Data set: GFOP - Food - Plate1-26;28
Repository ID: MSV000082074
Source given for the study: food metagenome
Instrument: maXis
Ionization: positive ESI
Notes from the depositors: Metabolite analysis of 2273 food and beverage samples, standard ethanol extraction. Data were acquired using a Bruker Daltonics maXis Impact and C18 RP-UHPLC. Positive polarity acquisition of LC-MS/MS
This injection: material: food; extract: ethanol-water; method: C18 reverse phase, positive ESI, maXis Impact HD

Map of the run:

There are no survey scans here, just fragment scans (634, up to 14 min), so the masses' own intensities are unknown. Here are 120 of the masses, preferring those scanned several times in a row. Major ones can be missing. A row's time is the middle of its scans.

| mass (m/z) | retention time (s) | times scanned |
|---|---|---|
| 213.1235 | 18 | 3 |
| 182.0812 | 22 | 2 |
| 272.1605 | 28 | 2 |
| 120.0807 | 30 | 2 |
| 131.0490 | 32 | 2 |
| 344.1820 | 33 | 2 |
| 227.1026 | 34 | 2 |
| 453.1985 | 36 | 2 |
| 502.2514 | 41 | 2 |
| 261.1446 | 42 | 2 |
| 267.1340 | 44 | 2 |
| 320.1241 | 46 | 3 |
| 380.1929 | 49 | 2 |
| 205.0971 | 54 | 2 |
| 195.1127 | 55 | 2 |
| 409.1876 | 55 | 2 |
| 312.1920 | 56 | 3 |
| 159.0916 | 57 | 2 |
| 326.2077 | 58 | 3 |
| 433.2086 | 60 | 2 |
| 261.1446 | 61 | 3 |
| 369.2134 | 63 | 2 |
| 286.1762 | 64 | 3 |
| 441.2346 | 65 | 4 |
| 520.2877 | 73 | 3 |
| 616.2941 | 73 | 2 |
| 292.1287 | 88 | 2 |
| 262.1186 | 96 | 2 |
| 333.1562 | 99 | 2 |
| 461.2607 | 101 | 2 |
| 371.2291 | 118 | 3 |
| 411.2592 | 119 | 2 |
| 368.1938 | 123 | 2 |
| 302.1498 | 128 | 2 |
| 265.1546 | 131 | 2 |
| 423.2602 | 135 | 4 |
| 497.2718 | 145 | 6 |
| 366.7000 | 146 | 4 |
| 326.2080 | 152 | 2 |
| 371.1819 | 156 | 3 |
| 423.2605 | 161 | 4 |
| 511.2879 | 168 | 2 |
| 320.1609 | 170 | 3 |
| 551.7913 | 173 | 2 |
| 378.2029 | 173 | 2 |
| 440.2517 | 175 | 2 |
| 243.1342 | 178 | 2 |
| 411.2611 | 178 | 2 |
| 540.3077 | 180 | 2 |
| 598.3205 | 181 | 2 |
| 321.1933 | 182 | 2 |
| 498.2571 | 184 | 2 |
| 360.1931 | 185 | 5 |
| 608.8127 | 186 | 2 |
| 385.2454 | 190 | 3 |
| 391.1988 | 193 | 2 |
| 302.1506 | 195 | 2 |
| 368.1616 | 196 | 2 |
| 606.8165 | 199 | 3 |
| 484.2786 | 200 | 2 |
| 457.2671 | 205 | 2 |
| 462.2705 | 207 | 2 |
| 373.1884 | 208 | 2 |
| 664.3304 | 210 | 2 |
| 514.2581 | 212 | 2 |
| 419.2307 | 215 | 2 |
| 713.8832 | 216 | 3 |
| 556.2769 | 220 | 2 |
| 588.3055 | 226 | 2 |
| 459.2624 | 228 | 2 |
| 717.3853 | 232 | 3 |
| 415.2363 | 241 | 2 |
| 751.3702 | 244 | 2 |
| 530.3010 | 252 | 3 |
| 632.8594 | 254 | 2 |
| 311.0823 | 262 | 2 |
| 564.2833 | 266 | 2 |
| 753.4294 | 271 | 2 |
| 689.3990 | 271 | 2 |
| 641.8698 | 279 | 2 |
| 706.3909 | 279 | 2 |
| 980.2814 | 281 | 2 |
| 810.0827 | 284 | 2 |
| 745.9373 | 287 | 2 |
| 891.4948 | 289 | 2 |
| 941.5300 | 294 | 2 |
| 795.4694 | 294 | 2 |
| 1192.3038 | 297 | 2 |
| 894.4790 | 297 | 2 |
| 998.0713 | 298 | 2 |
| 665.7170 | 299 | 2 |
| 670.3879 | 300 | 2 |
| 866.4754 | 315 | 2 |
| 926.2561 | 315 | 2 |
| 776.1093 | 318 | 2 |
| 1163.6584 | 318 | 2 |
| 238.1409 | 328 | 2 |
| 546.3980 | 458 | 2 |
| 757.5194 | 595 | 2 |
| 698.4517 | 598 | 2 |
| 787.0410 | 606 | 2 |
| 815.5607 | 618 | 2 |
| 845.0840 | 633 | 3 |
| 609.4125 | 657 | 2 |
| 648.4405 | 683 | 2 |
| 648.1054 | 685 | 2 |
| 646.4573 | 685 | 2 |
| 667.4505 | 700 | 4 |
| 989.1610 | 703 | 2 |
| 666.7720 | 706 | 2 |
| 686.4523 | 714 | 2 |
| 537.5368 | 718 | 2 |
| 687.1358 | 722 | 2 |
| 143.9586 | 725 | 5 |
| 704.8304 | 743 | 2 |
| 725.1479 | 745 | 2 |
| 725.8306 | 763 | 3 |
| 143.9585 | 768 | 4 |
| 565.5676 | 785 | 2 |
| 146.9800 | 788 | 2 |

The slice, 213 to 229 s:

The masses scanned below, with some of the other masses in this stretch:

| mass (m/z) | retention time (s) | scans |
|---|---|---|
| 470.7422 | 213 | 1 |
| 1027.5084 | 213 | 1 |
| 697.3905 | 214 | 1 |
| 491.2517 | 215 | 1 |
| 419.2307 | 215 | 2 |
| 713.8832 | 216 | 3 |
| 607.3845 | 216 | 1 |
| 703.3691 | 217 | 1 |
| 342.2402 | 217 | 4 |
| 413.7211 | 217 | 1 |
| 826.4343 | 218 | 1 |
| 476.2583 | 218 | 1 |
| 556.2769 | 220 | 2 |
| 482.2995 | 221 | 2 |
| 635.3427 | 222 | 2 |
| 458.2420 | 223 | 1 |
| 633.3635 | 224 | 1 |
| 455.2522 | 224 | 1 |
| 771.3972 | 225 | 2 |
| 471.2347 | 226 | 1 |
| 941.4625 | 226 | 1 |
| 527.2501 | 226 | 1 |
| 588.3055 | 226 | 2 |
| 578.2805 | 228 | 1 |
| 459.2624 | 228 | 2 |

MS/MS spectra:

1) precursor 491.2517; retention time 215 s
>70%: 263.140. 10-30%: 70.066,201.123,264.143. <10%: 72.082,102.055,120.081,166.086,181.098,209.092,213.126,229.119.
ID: Ion formula C24H35N4O7+; adduct and structure open. (p = 1.00). Likely class: Carboxylic acids and derivatives.
Annotated peaks:
m/z 229.119 C10H17N2O4+
m/z 209.092 C10H13N2O3+
m/z 201.123 C9H17N2O3+
m/z 181.098 C9H13N2O2+
m/z 166.086 C9H12NO2+
m/z 70.066 C4H8N+

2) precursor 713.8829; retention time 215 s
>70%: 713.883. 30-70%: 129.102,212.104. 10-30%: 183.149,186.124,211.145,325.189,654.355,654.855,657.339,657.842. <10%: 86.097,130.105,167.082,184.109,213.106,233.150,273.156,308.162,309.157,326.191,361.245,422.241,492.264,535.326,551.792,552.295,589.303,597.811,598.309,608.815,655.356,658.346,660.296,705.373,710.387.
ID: Fragments with one fitting formula: 86.097 C5H12N+. No formula scored well. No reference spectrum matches.

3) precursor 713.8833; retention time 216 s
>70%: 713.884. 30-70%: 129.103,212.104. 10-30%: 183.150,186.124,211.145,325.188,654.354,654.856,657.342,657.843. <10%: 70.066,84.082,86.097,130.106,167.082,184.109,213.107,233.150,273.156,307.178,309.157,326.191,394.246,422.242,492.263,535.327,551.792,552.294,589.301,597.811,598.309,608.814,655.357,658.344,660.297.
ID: Fragments with one fitting formula: 86.097 C5H12N+, 84.082 C5H10N+, 70.066 C4H8N+. No formula scored well. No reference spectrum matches.

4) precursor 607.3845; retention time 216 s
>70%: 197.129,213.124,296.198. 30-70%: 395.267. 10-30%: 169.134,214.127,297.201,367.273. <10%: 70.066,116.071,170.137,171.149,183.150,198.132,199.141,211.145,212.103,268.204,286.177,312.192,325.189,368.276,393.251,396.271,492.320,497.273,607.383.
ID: [M+H]+ of C30H50N6O7; a weak lead is CC(C)C(NC(=O)C1CCCN1)C(=O)NC(C(=O)NC(C(=O)N1CCCC1C(=O)N1CCCC1C(=O)O)C(C)C)C(C)C or something close to it. (p = 0.64). Likely class: Polypeptides.
Annotated peaks:
m/z 607.383 C30H51N6O7+ precursor
m/z 213.124 C10H17N2O3+
m/z 212.103 C9H14N3O3+
m/z 197.129 C10H17N2O2+
m/z 183.150 C10H19N2O+
m/z 169.134 C9H17N2O+
m/z 116.071 C5H10NO2+

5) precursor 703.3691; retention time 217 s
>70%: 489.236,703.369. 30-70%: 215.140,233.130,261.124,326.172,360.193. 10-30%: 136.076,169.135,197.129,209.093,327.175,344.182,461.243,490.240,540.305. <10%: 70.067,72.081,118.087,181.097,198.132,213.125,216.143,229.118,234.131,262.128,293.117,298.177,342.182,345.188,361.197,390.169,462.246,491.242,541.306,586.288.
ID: Fragments with one fitting formula: 118.087 C5H12NO2+. Tentative formulas, best first: C39H51N4O8+, score 0.11. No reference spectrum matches.

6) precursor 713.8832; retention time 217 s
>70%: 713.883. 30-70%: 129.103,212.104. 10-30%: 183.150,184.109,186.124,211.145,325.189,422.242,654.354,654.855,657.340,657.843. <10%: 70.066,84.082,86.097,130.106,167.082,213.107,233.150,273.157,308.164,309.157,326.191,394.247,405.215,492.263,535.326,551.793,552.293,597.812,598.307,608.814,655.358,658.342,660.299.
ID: Fragments with one fitting formula: 86.097 C5H12N+, 84.082 C5H10N+, 70.066 C4H8N+. No formula scored well. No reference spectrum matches.

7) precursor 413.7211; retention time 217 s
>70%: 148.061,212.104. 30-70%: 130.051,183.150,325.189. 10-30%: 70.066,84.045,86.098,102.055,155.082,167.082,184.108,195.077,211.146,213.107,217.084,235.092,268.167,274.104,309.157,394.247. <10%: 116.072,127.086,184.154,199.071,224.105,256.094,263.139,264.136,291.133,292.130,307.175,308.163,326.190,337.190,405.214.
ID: Fragments with one fitting formula: 116.072 C5H10NO2+, 102.055 C4H8NO2+, 86.098 C5H12N+, 84.045 C4H6NO+, 70.066 C4H8N+. No formula scored well. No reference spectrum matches.

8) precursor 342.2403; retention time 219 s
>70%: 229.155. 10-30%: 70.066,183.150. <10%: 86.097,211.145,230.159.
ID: diprotin A, C17H31N3O4, [M+H]+, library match (level 2). SMILES C(C)C(C)C(N)C(=O)N1CCCC1C(=O)NC(C(=O)O)C(C)CC Isomers are not excluded. Compound class: Organic acids and derivatives / Carboxylic acids and derivatives.
Annotated peaks:
m/z 229.155 C11H21N2O3+
m/z 211.145 C11H19N2O2+
m/z 183.150 C10H19N2O+
m/z 86.097 C5H12N+
m/z 70.066 C4H8N+

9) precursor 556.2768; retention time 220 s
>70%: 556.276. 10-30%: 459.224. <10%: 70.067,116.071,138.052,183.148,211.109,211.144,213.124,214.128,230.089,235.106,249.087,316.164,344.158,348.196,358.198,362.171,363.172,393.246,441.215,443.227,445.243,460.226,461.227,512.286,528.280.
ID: Likely formula C26H39N5O7 ([M+Na]+, ion C26H39N5NaO7+). (p = 0.72).
Annotated peaks:
m/z 556.276 C26H39N5NaO7+ precursor
m/z 528.280 C25H39N5NaO6+ loss of CO

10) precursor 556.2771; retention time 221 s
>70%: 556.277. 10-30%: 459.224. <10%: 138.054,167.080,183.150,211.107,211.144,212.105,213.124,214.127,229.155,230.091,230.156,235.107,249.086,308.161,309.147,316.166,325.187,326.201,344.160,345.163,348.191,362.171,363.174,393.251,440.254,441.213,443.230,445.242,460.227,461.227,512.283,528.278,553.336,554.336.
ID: Tentative composition C26H39N5NaO7+. (p = 0.89).
Annotated peaks:
m/z 556.277 C26H39N5NaO7+ precursor
m/z 528.278 C25H39N5NaO6+ loss of CO
m/z 512.283 C25H39N5NaO5+ loss of CO2
m/z 183.150 C10H19N2O+

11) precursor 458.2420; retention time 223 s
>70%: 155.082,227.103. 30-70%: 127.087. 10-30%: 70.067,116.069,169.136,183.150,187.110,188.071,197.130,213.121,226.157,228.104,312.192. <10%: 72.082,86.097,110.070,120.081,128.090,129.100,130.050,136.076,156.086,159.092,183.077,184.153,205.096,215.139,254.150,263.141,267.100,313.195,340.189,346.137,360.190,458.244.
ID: Fragments with one fitting formula: 116.069 C5H10NO2+, 70.067 C4H8N+. Tentative formulas, best first: C28H32N3O3+, score 0.09. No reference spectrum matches.

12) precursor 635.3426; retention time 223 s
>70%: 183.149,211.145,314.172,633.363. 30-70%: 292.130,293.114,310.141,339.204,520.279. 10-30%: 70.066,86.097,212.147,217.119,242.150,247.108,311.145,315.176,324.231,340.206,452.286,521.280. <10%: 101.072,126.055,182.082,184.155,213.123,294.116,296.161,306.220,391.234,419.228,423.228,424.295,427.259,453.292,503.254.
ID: Likely formula C30H46N6O9 ([M+H]+, ion C30H47N6O9+). This scan alone may not settle the call. (p = 0.88).
Candidates for C30H46N6O9 [M+H]+, with the chance of each:
CC(C)CC(NC(=O)C1CCCN1C(=O)C1CCC(=O)N1)C(=O)N1CCCC1C(=O)N1CCCC1C(=O)NC(C(=O)O)C(C)O (in silico) (11%)
not listed (89%)
Annotated peaks:
m/z 520.279 C25H38N5O7+
m/z 503.254 C25H35N4O7+
m/z 247.108 C13H15N2O3+
m/z 242.150 C11H20N3O3+
m/z 213.123 C10H17N2O3+
m/z 211.145 C11H19N2O2+
m/z 183.149 C10H19N2O+
m/z 182.082 C9H12NO3+
m/z 126.055 C6H8NO2+
m/z 101.072 C4H9N2O+
m/z 86.097 C5H12N+
m/z 70.066 C4H8N+

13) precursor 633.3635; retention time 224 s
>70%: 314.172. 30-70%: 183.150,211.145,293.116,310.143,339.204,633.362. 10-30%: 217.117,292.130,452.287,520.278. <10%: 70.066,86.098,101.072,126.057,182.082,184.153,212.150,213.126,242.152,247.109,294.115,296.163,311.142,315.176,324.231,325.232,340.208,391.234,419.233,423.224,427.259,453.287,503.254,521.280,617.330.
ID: Likely formula C31H48N6O8 ([M+H]+, ion C31H49N6O8+). (p = 0.94). Likely class: Polypeptides.
Annotated peaks:
m/z 633.362 C31H49N6O8+ precursor
m/z 617.330 C30H45N6O8+ loss of CH4
m/z 419.233 C21H31N4O5+
m/z 310.143 C19H20NO3+
m/z 213.126 C15H17O+
m/z 211.145 C11H19N2O2+
m/z 183.150 C10H19N2O+
m/z 182.082 C9H12NO3+
m/z 101.072 C4H9N2O+
m/z 86.098 C5H12N+
m/z 70.066 C4H8N+

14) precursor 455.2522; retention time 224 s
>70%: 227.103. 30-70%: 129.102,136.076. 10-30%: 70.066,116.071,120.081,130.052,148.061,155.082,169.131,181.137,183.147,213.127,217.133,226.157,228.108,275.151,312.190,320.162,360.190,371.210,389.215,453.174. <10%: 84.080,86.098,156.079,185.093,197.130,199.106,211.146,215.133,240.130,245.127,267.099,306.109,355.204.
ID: Fragments with one fitting formula: 116.071 C5H10NO2+, 86.098 C5H12N+, 84.080 C5H10N+, 70.066 C4H8N+. Tentative formulas, best first: C26H35N2O5+, score 0.16. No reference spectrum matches.

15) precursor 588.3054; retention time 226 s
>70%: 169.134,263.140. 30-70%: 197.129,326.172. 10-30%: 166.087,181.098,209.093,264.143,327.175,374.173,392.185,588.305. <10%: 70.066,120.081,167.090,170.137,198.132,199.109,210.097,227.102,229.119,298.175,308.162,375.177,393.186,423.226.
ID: [M+H]+ of C29H41N5O8; probably CC(C)C(NC(=O)C1CCCN1)C(=O)NC(CCC(=O)O)C(=O)N1CCCC1C(=O)NC(Cc1ccccc1)C(=O)O or a near isomer. (p = 0.70). Likely class: Polypeptides. This scan alone may not settle the call.
Annotated peaks:
m/z 588.305 C29H42N5O8+ precursor
m/z 374.173 C19H24N3O5+
m/z 209.093 C10H13N2O3+
m/z 197.129 C10H17N2O2+
m/z 181.098 C9H13N2O2+
m/z 169.134 C9H17N2O+
m/z 166.087 C9H12NO2+
m/z 120.081 C8H10N+
m/z 70.066 C4H8N+

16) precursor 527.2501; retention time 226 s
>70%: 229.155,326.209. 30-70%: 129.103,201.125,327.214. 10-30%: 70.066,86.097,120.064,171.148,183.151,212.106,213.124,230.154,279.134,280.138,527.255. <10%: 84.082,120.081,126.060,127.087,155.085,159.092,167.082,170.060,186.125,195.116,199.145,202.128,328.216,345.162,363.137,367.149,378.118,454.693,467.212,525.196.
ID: Fragments with one fitting formula: 120.064 C4H10NO3+, 86.097 C5H12N+, 84.082 C5H10N+, 70.066 C4H8N+. No formula scored well. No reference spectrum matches.

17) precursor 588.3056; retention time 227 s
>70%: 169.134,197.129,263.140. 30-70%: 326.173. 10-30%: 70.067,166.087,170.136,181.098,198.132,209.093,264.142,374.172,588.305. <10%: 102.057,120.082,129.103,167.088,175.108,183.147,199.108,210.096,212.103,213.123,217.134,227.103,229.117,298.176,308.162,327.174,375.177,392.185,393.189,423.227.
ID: [M+H]+ of C29H41N5O8; probably CC(C)C(NC(=O)C1CCCN1)C(=O)NC(CCC(=O)O)C(=O)N1CCCC1C(=O)NC(Cc1ccccc1)C(=O)O or a near isomer. (p = 0.71). Likely class: Polypeptides. This scan alone may not settle the call.
Annotated peaks:
m/z 588.305 C29H42N5O8+ precursor
m/z 374.172 C19H24N3O5+
m/z 209.093 C10H13N2O3+
m/z 199.108 C9H15N2O3+
m/z 197.129 C10H17N2O2+
m/z 181.098 C9H13N2O2+
m/z 169.134 C9H17N2O+
m/z 166.087 C9H12NO2+
m/z 120.082 C8H10N+

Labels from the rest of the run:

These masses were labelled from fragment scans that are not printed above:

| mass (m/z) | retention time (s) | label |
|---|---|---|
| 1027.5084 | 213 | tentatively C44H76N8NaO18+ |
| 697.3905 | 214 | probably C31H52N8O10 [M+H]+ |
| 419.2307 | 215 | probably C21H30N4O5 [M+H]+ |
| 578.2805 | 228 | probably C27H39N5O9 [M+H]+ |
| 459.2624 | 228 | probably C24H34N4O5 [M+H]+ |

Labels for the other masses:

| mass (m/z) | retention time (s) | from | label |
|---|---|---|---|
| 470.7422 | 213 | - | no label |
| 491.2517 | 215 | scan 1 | C24H35N4O7+ |
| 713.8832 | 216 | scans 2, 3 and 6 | no label |
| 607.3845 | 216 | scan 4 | tentatively CC(C)C(NC(=O)C1CCCN1)C(=O)NC(C(=O)NC(C(=O)N1CCCC1C(=O)N1CCCC1C(=O)O)C(C)C)C(C)C or an isomer, C30H50N6O7 [M+H]+ |
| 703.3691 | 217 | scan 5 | no label |
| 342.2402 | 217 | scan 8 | putatively diprotin A or an isomer, C17H31N3O4 [M+H]+ |
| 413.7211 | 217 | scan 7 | no label |
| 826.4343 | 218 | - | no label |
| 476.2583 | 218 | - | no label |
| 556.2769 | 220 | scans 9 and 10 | probably C26H39N5O7 [M+Na]+ |
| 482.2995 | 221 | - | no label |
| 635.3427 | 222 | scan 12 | probably C30H46N6O9 [M+H]+ |
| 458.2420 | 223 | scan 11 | no label |
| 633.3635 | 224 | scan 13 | probably C31H48N6O8 [M+H]+ |
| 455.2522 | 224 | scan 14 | no label |
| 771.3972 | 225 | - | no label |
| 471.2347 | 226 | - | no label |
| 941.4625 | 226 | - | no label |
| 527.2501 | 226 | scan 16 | no label |
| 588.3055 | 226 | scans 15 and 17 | likely CC(C)C(NC(=O)C1CCCN1)C(=O)NC(CCC(=O)O)C(=O)N1CCCC1C(=O)NC(Cc1ccccc1)C(=O)O or an isomer, C29H41N5O8 [M+H]+ |